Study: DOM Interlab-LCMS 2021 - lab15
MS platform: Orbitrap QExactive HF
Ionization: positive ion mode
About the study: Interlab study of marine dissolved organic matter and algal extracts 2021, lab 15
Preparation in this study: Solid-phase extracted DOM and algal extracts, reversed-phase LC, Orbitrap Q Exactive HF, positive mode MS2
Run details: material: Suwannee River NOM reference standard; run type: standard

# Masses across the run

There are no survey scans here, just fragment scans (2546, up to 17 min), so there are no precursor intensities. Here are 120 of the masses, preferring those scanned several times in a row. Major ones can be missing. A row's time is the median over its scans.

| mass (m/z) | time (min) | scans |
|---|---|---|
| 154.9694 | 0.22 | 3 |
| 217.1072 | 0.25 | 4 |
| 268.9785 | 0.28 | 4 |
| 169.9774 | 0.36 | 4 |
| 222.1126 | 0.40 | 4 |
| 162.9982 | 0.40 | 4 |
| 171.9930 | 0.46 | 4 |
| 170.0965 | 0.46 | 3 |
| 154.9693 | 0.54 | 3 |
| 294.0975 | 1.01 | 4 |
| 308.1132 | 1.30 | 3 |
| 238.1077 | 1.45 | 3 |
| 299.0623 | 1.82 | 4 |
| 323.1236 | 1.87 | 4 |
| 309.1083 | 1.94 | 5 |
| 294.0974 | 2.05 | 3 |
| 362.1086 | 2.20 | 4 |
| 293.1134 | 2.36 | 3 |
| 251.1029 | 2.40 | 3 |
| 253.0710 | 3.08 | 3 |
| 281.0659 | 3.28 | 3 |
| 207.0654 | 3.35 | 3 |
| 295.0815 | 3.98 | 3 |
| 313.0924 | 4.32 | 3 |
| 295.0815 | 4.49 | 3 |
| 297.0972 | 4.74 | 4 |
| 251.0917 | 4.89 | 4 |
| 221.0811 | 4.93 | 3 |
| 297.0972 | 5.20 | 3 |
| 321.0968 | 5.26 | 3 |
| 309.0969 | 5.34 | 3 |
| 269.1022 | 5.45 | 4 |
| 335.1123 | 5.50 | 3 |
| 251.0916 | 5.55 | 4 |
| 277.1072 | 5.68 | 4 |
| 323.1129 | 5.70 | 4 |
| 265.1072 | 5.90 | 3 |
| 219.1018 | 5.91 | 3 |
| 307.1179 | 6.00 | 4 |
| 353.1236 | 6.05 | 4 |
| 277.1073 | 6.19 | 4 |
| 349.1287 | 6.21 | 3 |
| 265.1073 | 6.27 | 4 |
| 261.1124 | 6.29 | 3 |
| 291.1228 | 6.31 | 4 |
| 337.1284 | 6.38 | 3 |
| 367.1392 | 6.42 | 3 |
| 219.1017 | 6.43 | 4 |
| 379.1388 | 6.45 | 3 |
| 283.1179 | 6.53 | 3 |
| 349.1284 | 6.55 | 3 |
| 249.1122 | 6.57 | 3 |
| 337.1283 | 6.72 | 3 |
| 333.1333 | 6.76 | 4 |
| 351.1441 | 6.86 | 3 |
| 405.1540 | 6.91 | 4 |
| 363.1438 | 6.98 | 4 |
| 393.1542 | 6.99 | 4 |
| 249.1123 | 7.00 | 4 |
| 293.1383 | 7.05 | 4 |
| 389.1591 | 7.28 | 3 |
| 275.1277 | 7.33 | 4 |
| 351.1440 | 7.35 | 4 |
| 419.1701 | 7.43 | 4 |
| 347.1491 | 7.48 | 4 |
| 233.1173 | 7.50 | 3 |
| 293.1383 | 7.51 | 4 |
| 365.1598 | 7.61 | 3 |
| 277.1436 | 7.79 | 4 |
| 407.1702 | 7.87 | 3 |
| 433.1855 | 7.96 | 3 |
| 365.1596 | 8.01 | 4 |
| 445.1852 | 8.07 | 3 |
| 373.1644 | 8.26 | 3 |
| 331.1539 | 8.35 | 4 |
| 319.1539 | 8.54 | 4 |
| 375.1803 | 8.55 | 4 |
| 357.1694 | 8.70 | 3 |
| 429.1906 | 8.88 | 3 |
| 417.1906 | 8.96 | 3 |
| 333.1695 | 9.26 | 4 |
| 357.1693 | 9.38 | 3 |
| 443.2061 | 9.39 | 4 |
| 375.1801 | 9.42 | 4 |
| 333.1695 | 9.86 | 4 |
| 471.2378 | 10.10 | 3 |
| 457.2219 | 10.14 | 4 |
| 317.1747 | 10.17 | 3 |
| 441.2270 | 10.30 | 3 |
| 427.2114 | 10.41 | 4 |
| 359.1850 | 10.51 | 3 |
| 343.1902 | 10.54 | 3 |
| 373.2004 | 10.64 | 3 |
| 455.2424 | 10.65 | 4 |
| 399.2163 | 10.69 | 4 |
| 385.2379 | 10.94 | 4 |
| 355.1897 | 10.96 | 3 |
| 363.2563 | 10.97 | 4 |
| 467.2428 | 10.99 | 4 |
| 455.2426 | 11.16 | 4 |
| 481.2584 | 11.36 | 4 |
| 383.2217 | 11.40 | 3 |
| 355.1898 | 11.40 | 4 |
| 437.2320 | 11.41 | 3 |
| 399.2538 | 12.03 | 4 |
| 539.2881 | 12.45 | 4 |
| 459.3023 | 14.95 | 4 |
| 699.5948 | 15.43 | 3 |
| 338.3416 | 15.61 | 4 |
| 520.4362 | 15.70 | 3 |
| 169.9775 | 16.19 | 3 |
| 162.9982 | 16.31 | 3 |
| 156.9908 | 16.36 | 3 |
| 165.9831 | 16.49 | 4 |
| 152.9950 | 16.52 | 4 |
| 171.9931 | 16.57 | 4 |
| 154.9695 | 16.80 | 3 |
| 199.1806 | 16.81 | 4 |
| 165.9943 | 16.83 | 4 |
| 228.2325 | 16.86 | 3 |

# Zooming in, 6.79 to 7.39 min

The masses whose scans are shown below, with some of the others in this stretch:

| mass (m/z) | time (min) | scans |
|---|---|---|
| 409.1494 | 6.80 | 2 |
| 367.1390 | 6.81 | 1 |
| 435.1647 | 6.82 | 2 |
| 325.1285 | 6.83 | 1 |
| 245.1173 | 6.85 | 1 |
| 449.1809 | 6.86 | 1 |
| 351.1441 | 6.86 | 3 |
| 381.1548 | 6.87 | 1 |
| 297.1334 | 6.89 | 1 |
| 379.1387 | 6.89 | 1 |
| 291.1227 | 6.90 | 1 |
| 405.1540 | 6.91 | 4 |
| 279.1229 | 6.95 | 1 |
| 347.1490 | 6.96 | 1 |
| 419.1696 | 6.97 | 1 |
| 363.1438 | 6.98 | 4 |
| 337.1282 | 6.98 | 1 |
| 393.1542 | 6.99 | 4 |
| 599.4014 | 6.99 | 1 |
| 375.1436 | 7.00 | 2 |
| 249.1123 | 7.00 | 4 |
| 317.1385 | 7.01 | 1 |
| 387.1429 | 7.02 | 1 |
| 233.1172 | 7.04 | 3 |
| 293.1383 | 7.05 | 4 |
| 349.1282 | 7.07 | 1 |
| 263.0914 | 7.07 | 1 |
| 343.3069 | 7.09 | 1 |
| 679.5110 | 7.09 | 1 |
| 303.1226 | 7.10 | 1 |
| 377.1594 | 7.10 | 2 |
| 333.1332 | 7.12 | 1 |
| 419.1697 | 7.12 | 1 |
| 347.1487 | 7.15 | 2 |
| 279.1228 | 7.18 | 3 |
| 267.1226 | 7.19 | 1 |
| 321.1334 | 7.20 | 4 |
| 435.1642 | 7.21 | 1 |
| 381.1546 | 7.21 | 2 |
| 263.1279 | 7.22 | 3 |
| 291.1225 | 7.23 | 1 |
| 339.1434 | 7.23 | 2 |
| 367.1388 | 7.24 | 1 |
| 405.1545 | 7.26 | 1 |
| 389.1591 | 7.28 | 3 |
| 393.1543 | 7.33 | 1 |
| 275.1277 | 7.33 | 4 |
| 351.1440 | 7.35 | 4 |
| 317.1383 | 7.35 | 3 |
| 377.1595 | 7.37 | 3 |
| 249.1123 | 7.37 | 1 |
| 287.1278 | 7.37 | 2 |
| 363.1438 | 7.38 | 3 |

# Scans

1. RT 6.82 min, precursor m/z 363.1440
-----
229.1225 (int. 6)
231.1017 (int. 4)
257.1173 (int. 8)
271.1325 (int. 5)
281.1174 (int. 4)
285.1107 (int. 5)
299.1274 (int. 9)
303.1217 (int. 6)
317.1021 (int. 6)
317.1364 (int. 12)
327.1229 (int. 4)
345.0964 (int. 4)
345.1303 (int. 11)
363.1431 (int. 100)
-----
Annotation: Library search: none. No confident formula. Losses from the precursor: C5H8O4 to 231.1017.

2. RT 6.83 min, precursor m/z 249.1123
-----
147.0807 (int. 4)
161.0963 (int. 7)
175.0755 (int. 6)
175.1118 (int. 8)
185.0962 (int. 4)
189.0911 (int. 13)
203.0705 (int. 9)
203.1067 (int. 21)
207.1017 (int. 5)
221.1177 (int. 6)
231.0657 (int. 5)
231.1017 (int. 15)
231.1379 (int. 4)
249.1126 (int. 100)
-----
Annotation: Composition C14H17O4+; not identified further.
Annotated peaks: 249.1126 = C14H17O4+ precursor; 231.1017 = C14H15O3+ (H2O lost); 221.1177 = C13H17O3+ (CO lost); 207.1017 = C12H15O3+ (C2H2O lost); 203.1067 = C13H15O2+ (CH2O2 lost); 203.0705 = C12H11O3+ (C2H6O lost); 189.0911 = C12H13O2+ (C2H4O2 lost); 185.0962 = C13H13O+ (CH2O2 + H2O lost); 175.1118 = C12H15O+ (C2H2O3 lost); 175.0755 = C11H11O2+ (C3H6O2 lost); 161.0963 = C11H13O+ (C3H4O3 lost); 147.0807 = C10H11O+ (C4H6O3 lost)

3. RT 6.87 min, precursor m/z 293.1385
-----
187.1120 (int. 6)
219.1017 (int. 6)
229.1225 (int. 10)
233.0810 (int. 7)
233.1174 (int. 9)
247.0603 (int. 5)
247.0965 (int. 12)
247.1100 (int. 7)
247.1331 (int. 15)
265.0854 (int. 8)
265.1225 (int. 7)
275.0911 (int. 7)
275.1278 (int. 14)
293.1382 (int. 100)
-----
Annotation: Composition C16H21O5+; not identified further.
Annotated peaks: 293.1382 = C16H21O5+ precursor; 247.1331 = C15H19O3+ (CH2O2 lost); 233.1174 = C14H17O3+ (C2H4O2 lost); 233.0810 = C13H13O4+ (C3H8O lost); 229.1225 = C15H17O2+ (CH2O2 + H2O lost); 219.1017 = C13H15O3+ (C3H6O2 lost); 187.1120 = C13H15O+ (C3H6O4 lost)

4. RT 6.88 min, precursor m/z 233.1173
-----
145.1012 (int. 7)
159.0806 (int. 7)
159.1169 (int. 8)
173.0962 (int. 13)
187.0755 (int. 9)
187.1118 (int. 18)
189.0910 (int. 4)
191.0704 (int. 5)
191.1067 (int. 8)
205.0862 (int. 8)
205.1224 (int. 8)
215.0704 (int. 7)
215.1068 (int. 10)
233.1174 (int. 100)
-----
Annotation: Composition C14H17O3+; not identified further.
Annotated peaks: 233.1174 = C14H17O3+ precursor; 215.1068 = C14H15O2+ (H2O lost); 205.1224 = C13H17O2+ (CO lost); 205.0862 = C12H13O3+ (C2H4 lost); 191.1067 = C12H15O2+ (C2H2O lost); 191.0704 = C11H11O3+ (C3H6 lost); 189.0910 = C12H13O2+ (C2H4O lost); 187.1118 = C13H15O+ (CH2O2 lost); 187.0755 = C12H11O2+ (C2H6O lost); 173.0962 = C12H13O+ (C2H4O2 lost); 159.1169 = C12H15+ (C2H2O3 lost); 159.0806 = C11H11O+ (C3H6O2 lost); 145.1012 = C11H13+ (C3H4O3 lost)

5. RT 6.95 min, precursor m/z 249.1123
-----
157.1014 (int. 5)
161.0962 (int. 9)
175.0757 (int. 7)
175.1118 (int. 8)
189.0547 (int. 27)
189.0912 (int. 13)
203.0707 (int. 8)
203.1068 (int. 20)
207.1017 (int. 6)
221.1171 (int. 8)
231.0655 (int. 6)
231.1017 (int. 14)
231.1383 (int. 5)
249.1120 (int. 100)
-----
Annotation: Composition C14H17O4+; not identified further.
Annotated peaks: 249.1120 = C14H17O4+ precursor; 231.1017 = C14H15O3+ (H2O lost); 207.1017 = C12H15O3+ (C2H2O lost); 203.1068 = C13H15O2+ (CH2O2 lost); 203.0707 = C12H11O3+ (C2H6O lost); 189.0912 = C12H13O2+ (C2H4O2 lost); 189.0547 = C11H9O3+ (C3H8O lost); 175.1118 = C12H15O+ (C2H2O3 lost); 175.0757 = C11H11O2+ (C3H6O2 lost); 161.0962 = C11H13O+ (C3H4O3 lost); 157.1014 = C12H13+ (C2H4O4 lost)

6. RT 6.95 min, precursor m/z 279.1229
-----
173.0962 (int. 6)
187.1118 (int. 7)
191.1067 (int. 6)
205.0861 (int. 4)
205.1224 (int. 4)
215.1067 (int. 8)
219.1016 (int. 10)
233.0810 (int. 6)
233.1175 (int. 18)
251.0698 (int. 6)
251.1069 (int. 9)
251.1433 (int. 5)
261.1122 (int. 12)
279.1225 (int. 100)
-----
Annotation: Composition C15H19O5+; not identified further.
Annotated peaks: 279.1225 = C15H19O5+ precursor; 261.1122 = C15H17O4+ (H2O lost); 233.1175 = C14H17O3+ (CH2O2 lost); 233.0810 = C13H13O4+ (C2H6O lost); 219.1016 = C13H15O3+ (C2H4O2 lost); 215.1067 = C14H15O2+ (CH2O2 + H2O lost); 205.1224 = C13H17O2+ (C2H2O3 lost); 205.0861 = C12H13O3+ (C3H6O2 lost); 191.1067 = C12H15O2+ (C3H4O3 lost); 187.1118 = C13H15O+ (C2H4O4 lost); 173.0962 = C12H13O+ (C3H6O4 lost)

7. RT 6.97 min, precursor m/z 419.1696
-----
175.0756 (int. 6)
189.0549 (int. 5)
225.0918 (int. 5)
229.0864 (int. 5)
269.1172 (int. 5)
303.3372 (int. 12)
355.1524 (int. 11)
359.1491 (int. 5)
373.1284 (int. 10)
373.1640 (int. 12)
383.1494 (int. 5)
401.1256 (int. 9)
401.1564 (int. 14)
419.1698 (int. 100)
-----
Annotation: Composition C22H27O8+; not identified further.

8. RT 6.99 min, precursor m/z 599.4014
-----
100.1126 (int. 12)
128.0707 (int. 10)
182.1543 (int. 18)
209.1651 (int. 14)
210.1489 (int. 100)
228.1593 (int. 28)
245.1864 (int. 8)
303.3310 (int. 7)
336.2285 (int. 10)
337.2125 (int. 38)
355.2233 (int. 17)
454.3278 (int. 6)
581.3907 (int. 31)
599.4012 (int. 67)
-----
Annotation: Tentatively O=C(O)CCCCCNC(=O)CCCCCNC(=O)CCCCCNC(=O)CCCCCNC(=O)CCCCC(=O)O or a related isomer (C30H54N4O8, [M+H]+). Class: Fatty Acyls.
Ranked candidates for C30H54N4O8 [M+H]+: O=C(O)CCCCCNC(=O)CCCCCNC(=O)CCCCCNC(=O)CCCCCNC(=O)CCCCC(=O)O: 0.13; none of these: 0.87
Annotated peaks: 599.4012 = C30H55N4O8+ precursor; 454.3278 = C24H44N3O5+ (C6H11NO3 lost); 355.2233 = C18H31N2O5+; 337.2125 = C18H29N2O4+; 336.2285 = C18H30N3O3+; 245.1864 = C12H25N2O3+; 210.1489 = C12H20NO2+; 209.1651 = C12H21N2O+; 182.1543 = C11H20NO+; 128.0707 = C6H10NO2+; 100.1126 = C6H14N+

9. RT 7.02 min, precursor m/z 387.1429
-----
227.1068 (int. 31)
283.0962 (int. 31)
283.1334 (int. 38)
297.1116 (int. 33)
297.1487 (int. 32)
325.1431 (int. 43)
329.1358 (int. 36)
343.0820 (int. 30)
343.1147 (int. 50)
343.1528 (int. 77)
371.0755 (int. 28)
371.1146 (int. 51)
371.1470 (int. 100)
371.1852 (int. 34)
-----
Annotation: Ion formula probably C21H23O7+. Another ion of the same compound would help confirm this.

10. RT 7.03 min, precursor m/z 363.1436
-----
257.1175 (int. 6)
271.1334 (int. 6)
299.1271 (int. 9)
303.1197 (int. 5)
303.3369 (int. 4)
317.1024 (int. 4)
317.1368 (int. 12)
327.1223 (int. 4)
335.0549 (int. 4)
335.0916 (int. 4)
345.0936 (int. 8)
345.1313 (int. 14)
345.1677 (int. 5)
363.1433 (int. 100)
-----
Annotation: Ion C19H23O7+, likely [M+H]+ of C19H22O7; structure open.

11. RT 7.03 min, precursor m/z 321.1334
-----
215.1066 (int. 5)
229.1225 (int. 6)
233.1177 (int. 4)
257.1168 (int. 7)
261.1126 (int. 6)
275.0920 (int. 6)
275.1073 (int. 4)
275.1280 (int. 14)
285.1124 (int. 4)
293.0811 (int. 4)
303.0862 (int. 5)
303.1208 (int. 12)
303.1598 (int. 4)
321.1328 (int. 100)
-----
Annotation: Ion C17H21O6+, likely [M+H]+ of C17H20O6; structure open.
Annotated peaks: 321.1328 = C17H21O6+ precursor; 285.1124 = C17H17O4+ (2 H2O lost); 275.1280 = C16H19O4+ (CH2O2 lost); 275.0920 = C15H15O5+ (C2H6O lost); 261.1126 = C15H17O4+ (C2H4O2 lost); 233.1177 = C14H17O3+ (C3H4O3 lost); 229.1225 = C15H17O2+ (C2H4O4 lost); 215.1066 = C14H15O2+ (C3H6O4 lost)

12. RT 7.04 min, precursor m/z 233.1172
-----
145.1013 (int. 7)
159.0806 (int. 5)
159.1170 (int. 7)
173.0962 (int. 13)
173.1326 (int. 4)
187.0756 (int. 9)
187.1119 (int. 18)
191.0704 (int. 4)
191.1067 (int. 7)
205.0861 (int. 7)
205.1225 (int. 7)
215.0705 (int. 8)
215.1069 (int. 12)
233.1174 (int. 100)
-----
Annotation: Composition C14H17O3+; not identified further.
Annotated peaks: 233.1174 = C14H17O3+ precursor; 215.1069 = C14H15O2+ (H2O lost); 205.1225 = C13H17O2+ (CO lost); 205.0861 = C12H13O3+ (C2H4 lost); 191.1067 = C12H15O2+ (C2H2O lost); 191.0704 = C11H11O3+ (C3H6 lost); 187.1119 = C13H15O+ (CH2O2 lost); 187.0756 = C12H11O2+ (C2H6O lost); 173.0962 = C12H13O+ (C2H4O2 lost); 159.1170 = C12H15+ (C2H2O3 lost); 159.0806 = C11H11O+ (C3H6O2 lost); 145.1013 = C11H13+ (C3H4O3 lost)

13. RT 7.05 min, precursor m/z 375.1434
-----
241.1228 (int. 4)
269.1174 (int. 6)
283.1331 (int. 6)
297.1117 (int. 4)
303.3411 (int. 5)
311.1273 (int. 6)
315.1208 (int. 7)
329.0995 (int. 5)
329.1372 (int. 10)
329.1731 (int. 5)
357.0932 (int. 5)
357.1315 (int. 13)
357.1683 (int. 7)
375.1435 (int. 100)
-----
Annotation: Ion C20H23O7+, likely [M+H]+ of C20H22O7; structure open.

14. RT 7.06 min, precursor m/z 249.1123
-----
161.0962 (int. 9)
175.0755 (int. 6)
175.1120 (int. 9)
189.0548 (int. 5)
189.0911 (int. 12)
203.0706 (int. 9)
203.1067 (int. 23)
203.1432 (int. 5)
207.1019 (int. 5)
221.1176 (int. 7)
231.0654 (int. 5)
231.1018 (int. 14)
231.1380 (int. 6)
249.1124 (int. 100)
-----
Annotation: Composition C14H17O4+; not identified further.
Annotated peaks: 249.1124 = C14H17O4+ precursor; 231.1018 = C14H15O3+ (H2O lost); 221.1176 = C13H17O3+ (CO lost); 207.1019 = C12H15O3+ (C2H2O lost); 203.1067 = C13H15O2+ (CH2O2 lost); 203.0706 = C12H11O3+ (C2H6O lost); 189.0911 = C12H13O2+ (C2H4O2 lost); 189.0548 = C11H9O3+ (C3H8O lost); 175.1120 = C12H15O+ (C2H2O3 lost); 175.0755 = C11H11O2+ (C3H6O2 lost); 161.0962 = C11H13O+ (C3H4O3 lost)

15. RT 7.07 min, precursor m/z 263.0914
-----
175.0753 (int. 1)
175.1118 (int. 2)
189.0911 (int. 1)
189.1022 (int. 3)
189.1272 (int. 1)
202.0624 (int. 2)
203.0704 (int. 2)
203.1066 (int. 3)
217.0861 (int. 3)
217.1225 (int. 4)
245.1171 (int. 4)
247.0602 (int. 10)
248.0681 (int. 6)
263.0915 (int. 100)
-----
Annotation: Composition C14H15O5+; not identified further.

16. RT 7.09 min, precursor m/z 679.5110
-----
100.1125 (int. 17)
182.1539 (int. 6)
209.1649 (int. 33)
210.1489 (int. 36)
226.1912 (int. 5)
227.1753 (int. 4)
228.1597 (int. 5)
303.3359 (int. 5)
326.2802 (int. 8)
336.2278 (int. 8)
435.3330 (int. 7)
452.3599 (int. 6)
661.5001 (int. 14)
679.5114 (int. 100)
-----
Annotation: Tentatively O=C1CCCCC(=O)NCCCCCCNC(=O)CCCCC(=O)NCCCCCCNC(=O)CCCCC(=O)NCCCCCCN1 or a related isomer (C36H66N6O6, [M+H]+). Class: Lactams.
Ranked candidates for C36H66N6O6 [M+H]+: O=C1CCCCC(=O)NCCCCCCNC(=O)CCCCC(=O)NCCCCCCNC(=O)CCCCC(=O)NCCCCCCN1: 0.35; none of these: 0.65
Annotated peaks: 679.5114 = C36H67N6O6+ precursor; 452.3599 = C24H46N5O3+; 228.1597 = C12H22NO3+; 210.1489 = C12H20NO2+; 209.1649 = C12H21N2O+; 182.1539 = C11H20NO+; 100.1125 = C6H14N+

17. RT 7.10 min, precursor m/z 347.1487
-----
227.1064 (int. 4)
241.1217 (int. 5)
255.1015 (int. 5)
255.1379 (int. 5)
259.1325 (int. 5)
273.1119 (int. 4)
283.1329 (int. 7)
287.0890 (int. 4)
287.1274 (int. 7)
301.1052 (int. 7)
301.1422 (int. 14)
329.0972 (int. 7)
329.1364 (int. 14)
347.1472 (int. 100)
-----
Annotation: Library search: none. No confident formula. Losses from the precursor: CH2O2 + H2O to 283.1329.

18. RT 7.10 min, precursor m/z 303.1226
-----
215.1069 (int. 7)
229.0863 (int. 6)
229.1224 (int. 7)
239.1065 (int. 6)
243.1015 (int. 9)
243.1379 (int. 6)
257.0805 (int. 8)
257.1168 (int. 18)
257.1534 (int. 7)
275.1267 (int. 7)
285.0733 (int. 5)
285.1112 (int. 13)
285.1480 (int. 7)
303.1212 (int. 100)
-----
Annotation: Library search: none. No confident formula. Losses from the precursor: C2H4O2 to 243.1015, CH2O2 + H2O to 239.1065, C2H2O3 to 229.1224.

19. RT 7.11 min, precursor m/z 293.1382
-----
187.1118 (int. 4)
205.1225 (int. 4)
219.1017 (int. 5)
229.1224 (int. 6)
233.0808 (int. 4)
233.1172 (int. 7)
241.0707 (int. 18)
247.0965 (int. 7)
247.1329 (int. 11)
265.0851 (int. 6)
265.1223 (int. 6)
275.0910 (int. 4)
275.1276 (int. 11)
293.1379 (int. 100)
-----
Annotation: Composition C16H21O5+; not identified further.

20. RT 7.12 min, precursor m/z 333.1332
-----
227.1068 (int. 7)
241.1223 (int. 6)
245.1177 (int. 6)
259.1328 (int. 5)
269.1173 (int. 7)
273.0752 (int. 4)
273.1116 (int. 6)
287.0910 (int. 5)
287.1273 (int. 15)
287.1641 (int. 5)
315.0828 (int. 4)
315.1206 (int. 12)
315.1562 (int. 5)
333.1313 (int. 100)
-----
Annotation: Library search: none. No confident formula. Losses from the precursor: CH2O2 + H2O to 269.1173, C2H2O3 to 259.1328.

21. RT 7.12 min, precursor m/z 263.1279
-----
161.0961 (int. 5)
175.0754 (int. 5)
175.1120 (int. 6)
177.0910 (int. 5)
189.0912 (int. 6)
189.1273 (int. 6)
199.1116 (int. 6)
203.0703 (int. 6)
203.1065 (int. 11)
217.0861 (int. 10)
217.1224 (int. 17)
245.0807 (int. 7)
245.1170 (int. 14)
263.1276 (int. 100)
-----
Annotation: Composition C15H19O4+; not identified further.
Annotated peaks: 263.1276 = C15H19O4+ precursor; 217.1224 = C14H17O2+ (CH2O2 lost); 217.0861 = C13H13O3+ (C2H6O lost); 203.1065 = C13H15O2+ (C2H4O2 lost); 203.0703 = C12H11O3+ (C3H8O lost); 199.1116 = C14H15O+ (CH2O2 + H2O lost); 189.1273 = C13H17O+ (C2H2O3 lost); 189.0912 = C12H13O2+ (C3H6O2 lost); 177.0910 = C11H13O2+ (C4H6O2 lost); 175.1120 = C12H15O+ (C3H4O3 lost); 175.0754 = C11H11O2+ (C4H8O2 lost); 161.0961 = C11H13O+ (C4H6O3 lost)

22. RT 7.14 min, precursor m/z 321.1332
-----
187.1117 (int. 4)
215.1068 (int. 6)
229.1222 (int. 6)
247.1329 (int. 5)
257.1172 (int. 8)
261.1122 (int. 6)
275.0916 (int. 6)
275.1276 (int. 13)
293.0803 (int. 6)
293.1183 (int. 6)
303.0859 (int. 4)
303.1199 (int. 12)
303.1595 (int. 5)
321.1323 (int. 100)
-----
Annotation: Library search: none. No confident formula. Losses from the precursor: C2H6O to 275.0916, C2H4O2 to 261.1122, CH2O2 + H2O to 257.1172, C2H2O3 to 247.1329.

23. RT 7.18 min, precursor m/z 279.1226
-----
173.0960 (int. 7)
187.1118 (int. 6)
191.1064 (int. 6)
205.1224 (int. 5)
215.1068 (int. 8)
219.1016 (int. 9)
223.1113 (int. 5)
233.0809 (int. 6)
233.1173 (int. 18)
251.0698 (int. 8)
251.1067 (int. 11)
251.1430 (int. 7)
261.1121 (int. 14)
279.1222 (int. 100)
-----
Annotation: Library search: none. No confident formula. Losses from the precursor: H2O to 261.1121, CH2O2 to 233.1173, C2H4O2 to 219.1016, CH2O2 + H2O to 215.1068.

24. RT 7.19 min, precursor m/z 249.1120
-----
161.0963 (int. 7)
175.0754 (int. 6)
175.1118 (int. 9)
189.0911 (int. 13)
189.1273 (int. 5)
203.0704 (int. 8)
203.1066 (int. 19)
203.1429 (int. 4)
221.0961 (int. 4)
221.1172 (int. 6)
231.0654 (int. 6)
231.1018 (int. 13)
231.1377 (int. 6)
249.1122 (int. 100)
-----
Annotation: Composition C14H17O4+; not identified further.
Annotated peaks: 249.1122 = C14H17O4+ precursor; 231.1018 = C14H15O3+ (H2O lost); 221.1172 = C13H17O3+ (CO lost); 203.1066 = C13H15O2+ (CH2O2 lost); 203.0704 = C12H11O3+ (C2H6O lost); 189.0911 = C12H13O2+ (C2H4O2 lost); 175.1118 = C12H15O+ (C2H2O3 lost); 175.0754 = C11H11O2+ (C3H6O2 lost); 161.0963 = C11H13O+ (C3H4O3 lost)

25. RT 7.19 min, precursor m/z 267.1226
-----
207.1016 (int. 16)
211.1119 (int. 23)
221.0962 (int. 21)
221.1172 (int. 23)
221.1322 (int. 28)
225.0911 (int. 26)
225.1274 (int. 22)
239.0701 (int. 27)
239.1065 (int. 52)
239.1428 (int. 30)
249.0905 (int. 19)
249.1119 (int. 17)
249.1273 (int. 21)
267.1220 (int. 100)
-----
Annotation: Probably not a sample metabolite as such: calcium adduct ion, CaC12H23N2S+.

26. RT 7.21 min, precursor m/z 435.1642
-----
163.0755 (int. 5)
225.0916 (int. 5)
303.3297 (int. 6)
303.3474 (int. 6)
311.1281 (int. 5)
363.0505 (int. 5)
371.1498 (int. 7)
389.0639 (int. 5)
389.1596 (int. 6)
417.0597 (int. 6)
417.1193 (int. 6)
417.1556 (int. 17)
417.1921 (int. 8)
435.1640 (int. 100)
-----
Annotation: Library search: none. No confident formula. Losses from the precursor: H2O to 417.1556, CH2O2 to 389.1596, CH2O2 + H2O to 371.1498.

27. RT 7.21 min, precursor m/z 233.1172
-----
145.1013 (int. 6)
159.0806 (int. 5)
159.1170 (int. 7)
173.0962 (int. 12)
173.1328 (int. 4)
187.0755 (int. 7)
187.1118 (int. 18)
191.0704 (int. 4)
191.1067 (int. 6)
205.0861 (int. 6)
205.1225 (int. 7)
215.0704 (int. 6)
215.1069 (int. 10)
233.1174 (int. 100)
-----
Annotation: Composition C14H17O3+; not identified further.
Annotated peaks: 233.1174 = C14H17O3+ precursor; 215.1069 = C14H15O2+ (H2O lost); 205.1225 = C13H17O2+ (CO lost); 205.0861 = C12H13O3+ (C2H4 lost); 191.1067 = C12H15O2+ (C2H2O lost); 191.0704 = C11H11O3+ (C3H6 lost); 187.1118 = C13H15O+ (CH2O2 lost); 187.0755 = C12H11O2+ (C2H6O lost); 173.0962 = C12H13O+ (C2H4O2 lost); 159.1170 = C12H15+ (C2H2O3 lost); 159.0806 = C11H11O+ (C3H6O2 lost); 145.1013 = C11H13+ (C3H4O3 lost)

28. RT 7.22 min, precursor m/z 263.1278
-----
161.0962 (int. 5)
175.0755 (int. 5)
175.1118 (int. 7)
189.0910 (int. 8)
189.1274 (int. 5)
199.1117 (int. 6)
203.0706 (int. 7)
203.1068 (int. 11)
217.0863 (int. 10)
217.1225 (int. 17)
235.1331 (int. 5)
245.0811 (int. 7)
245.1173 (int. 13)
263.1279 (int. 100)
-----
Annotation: Composition C15H19O4+; not identified further.
Annotated peaks: 263.1279 = C15H19O4+ precursor; 245.1173 = C15H17O3+ (H2O lost); 235.1331 = C14H19O3+ (CO lost); 217.1225 = C14H17O2+ (CH2O2 lost); 217.0863 = C13H13O3+ (C2H6O lost); 203.1068 = C13H15O2+ (C2H4O2 lost); 203.0706 = C12H11O3+ (C3H8O lost); 199.1117 = C14H15O+ (CH2O2 + H2O lost); 189.1274 = C13H17O+ (C2H2O3 lost); 189.0910 = C12H13O2+ (C3H6O2 lost); 175.1118 = C12H15O+ (C3H4O3 lost); 175.0755 = C11H11O2+ (C4H8O2 lost); 161.0962 = C11H13O+ (C4H6O3 lost)

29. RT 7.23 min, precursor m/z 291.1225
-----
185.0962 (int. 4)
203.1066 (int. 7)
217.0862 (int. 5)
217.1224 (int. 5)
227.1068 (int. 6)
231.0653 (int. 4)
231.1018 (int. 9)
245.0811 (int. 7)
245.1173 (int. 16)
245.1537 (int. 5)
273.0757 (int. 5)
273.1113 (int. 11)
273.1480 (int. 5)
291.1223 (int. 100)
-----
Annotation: Ion C16H19O5+, likely [M+H]+ of C16H18O5; structure open.
Annotated peaks: 291.1223 = C16H19O5+ precursor; 245.1173 = C15H17O3+ (CH2O2 lost); 245.0811 = C14H13O4+ (C2H6O lost); 231.1018 = C14H15O3+ (C2H4O2 lost); 231.0653 = C13H11O4+ (C3H8O lost); 227.1068 = C15H15O2+ (CH2O2 + H2O lost); 217.1224 = C14H17O2+ (C2H2O3 lost); 217.0862 = C13H13O3+ (C3H6O2 lost); 203.1066 = C13H15O2+ (C3H4O3 lost); 185.0962 = C13H13O+ (C3H6O4 lost)

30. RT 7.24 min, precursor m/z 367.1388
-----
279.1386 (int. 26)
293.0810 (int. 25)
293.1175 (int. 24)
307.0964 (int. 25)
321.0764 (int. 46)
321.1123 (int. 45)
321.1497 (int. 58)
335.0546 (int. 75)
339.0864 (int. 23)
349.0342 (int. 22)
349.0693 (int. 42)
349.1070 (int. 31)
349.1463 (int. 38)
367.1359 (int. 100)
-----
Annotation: Ion formula probably C18H23O8+. The call may need more than this one scan.

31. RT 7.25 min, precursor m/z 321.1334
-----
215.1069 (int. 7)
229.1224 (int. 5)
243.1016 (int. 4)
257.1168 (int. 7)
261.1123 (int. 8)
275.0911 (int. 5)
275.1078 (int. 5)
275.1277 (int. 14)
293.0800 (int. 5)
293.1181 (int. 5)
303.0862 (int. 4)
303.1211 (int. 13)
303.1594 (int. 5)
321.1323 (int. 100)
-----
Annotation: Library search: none. No confident formula. Losses from the precursor: C2H4O2 to 261.1123.

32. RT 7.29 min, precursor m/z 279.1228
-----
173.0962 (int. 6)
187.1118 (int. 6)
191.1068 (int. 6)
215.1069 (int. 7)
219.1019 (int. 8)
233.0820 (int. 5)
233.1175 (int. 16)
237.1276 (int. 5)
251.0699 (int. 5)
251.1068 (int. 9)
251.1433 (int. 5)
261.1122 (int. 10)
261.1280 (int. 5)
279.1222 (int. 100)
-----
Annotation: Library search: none. No confident formula. Losses from the precursor: H2O to 261.1122, CH2O2 to 233.1175, C2H4O2 to 219.1019, CH2O2 + H2O to 215.1069.

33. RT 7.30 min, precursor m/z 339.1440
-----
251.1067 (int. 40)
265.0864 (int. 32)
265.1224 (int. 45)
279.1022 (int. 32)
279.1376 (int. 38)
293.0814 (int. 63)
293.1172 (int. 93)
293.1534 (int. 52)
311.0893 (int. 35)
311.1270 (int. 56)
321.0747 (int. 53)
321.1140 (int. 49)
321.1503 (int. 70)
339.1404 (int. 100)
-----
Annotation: Ion formula probably C17H23O7+. Another ion of the same compound would help confirm this.

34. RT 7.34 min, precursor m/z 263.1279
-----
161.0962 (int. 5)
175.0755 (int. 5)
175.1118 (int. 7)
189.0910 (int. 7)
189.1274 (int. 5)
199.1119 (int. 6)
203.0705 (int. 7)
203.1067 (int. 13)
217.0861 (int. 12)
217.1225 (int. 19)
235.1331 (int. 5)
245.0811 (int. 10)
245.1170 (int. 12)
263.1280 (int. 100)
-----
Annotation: Composition C15H19O4+; not identified further.
Annotated peaks: 263.1280 = C15H19O4+ precursor; 235.1331 = C14H19O3+ (CO lost); 217.1225 = C14H17O2+ (CH2O2 lost); 217.0861 = C13H13O3+ (C2H6O lost); 203.1067 = C13H15O2+ (C2H4O2 lost); 203.0705 = C12H11O3+ (C3H8O lost); 199.1119 = C14H15O+ (CH2O2 + H2O lost); 189.1274 = C13H17O+ (C2H2O3 lost); 189.0910 = C12H13O2+ (C3H6O2 lost); 175.1118 = C12H15O+ (C3H4O3 lost); 175.0755 = C11H11O2+ (C4H8O2 lost); 161.0962 = C11H13O+ (C4H6O3 lost)

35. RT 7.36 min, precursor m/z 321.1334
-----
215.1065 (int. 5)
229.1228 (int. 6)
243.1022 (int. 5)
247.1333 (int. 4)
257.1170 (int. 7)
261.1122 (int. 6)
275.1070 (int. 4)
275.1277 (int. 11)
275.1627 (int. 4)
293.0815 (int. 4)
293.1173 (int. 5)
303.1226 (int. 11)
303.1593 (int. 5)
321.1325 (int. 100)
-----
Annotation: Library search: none. No confident formula. Losses from the precursor: C2H4O2 to 261.1122, C2H2O3 to 247.1333.

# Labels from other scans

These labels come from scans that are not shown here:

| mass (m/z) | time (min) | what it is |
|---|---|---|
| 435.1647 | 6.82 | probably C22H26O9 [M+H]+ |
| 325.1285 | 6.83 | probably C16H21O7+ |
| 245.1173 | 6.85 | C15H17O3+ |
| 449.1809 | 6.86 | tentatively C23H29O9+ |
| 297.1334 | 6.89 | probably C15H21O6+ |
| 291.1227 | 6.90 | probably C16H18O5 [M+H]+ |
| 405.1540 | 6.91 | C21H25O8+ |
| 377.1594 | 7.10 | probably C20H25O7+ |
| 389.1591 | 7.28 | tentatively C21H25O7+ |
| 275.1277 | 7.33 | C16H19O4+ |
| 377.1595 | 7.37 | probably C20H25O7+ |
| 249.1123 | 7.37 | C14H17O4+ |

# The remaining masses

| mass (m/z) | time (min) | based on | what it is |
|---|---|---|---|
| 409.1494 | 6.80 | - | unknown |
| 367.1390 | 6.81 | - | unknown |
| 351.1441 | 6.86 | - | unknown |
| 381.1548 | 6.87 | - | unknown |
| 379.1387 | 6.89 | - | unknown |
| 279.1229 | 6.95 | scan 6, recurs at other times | C15H19O5+ (perhaps background, or a peak's tail) |
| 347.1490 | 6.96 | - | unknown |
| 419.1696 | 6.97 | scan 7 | probably C22H27O8+ |
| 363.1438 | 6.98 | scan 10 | probably C19H22O7 [M+H]+ |
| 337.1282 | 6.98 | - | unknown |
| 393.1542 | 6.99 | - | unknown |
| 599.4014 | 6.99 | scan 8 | tentatively O=C(O)CCCCCNC(=O)CCCCCNC(=O)CCCCCNC(=O)CCCCCNC(=O)CCCCC(=O)O or an isomer, C30H54N4O8 [M+H]+, usually a lab contaminant |
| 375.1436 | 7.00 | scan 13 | probably C20H22O7 [M+H]+ |
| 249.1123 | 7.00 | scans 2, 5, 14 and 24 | C14H17O4+ |
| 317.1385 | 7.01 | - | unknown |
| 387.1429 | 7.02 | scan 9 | tentatively C21H23O7+ |
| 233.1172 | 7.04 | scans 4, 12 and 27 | C14H17O3+ |
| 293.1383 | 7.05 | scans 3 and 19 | C16H21O5+ |
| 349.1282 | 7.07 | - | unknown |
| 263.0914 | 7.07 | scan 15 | probably C14H15O5+ |
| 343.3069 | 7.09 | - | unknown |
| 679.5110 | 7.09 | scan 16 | tentatively O=C1CCCCC(=O)NCCCCCCNC(=O)CCCCC(=O)NCCCCCCNC(=O)CCCCC(=O)NCCCCCCN1 or an isomer, C36H66N6O6 [M+H]+, usually a lab contaminant |
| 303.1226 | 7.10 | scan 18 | unknown |
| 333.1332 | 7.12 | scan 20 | unknown |
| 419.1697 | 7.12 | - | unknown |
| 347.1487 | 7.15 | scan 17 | unknown |
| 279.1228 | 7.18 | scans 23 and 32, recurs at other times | unknown (perhaps background, or a peak's tail) |
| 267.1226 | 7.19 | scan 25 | probably a calcium adduct ion |
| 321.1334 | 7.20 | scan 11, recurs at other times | probably C17H20O6 [M+H]+ (perhaps background, or a peak's tail) |
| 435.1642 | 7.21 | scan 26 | unknown |
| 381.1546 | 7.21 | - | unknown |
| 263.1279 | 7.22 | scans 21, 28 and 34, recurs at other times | C15H19O4+ (perhaps background, or a peak's tail) |
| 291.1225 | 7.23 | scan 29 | probably C16H18O5 [M+H]+ |
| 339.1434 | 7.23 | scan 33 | tentatively C17H23O7+ |
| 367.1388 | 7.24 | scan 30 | tentatively C18H23O8+ |
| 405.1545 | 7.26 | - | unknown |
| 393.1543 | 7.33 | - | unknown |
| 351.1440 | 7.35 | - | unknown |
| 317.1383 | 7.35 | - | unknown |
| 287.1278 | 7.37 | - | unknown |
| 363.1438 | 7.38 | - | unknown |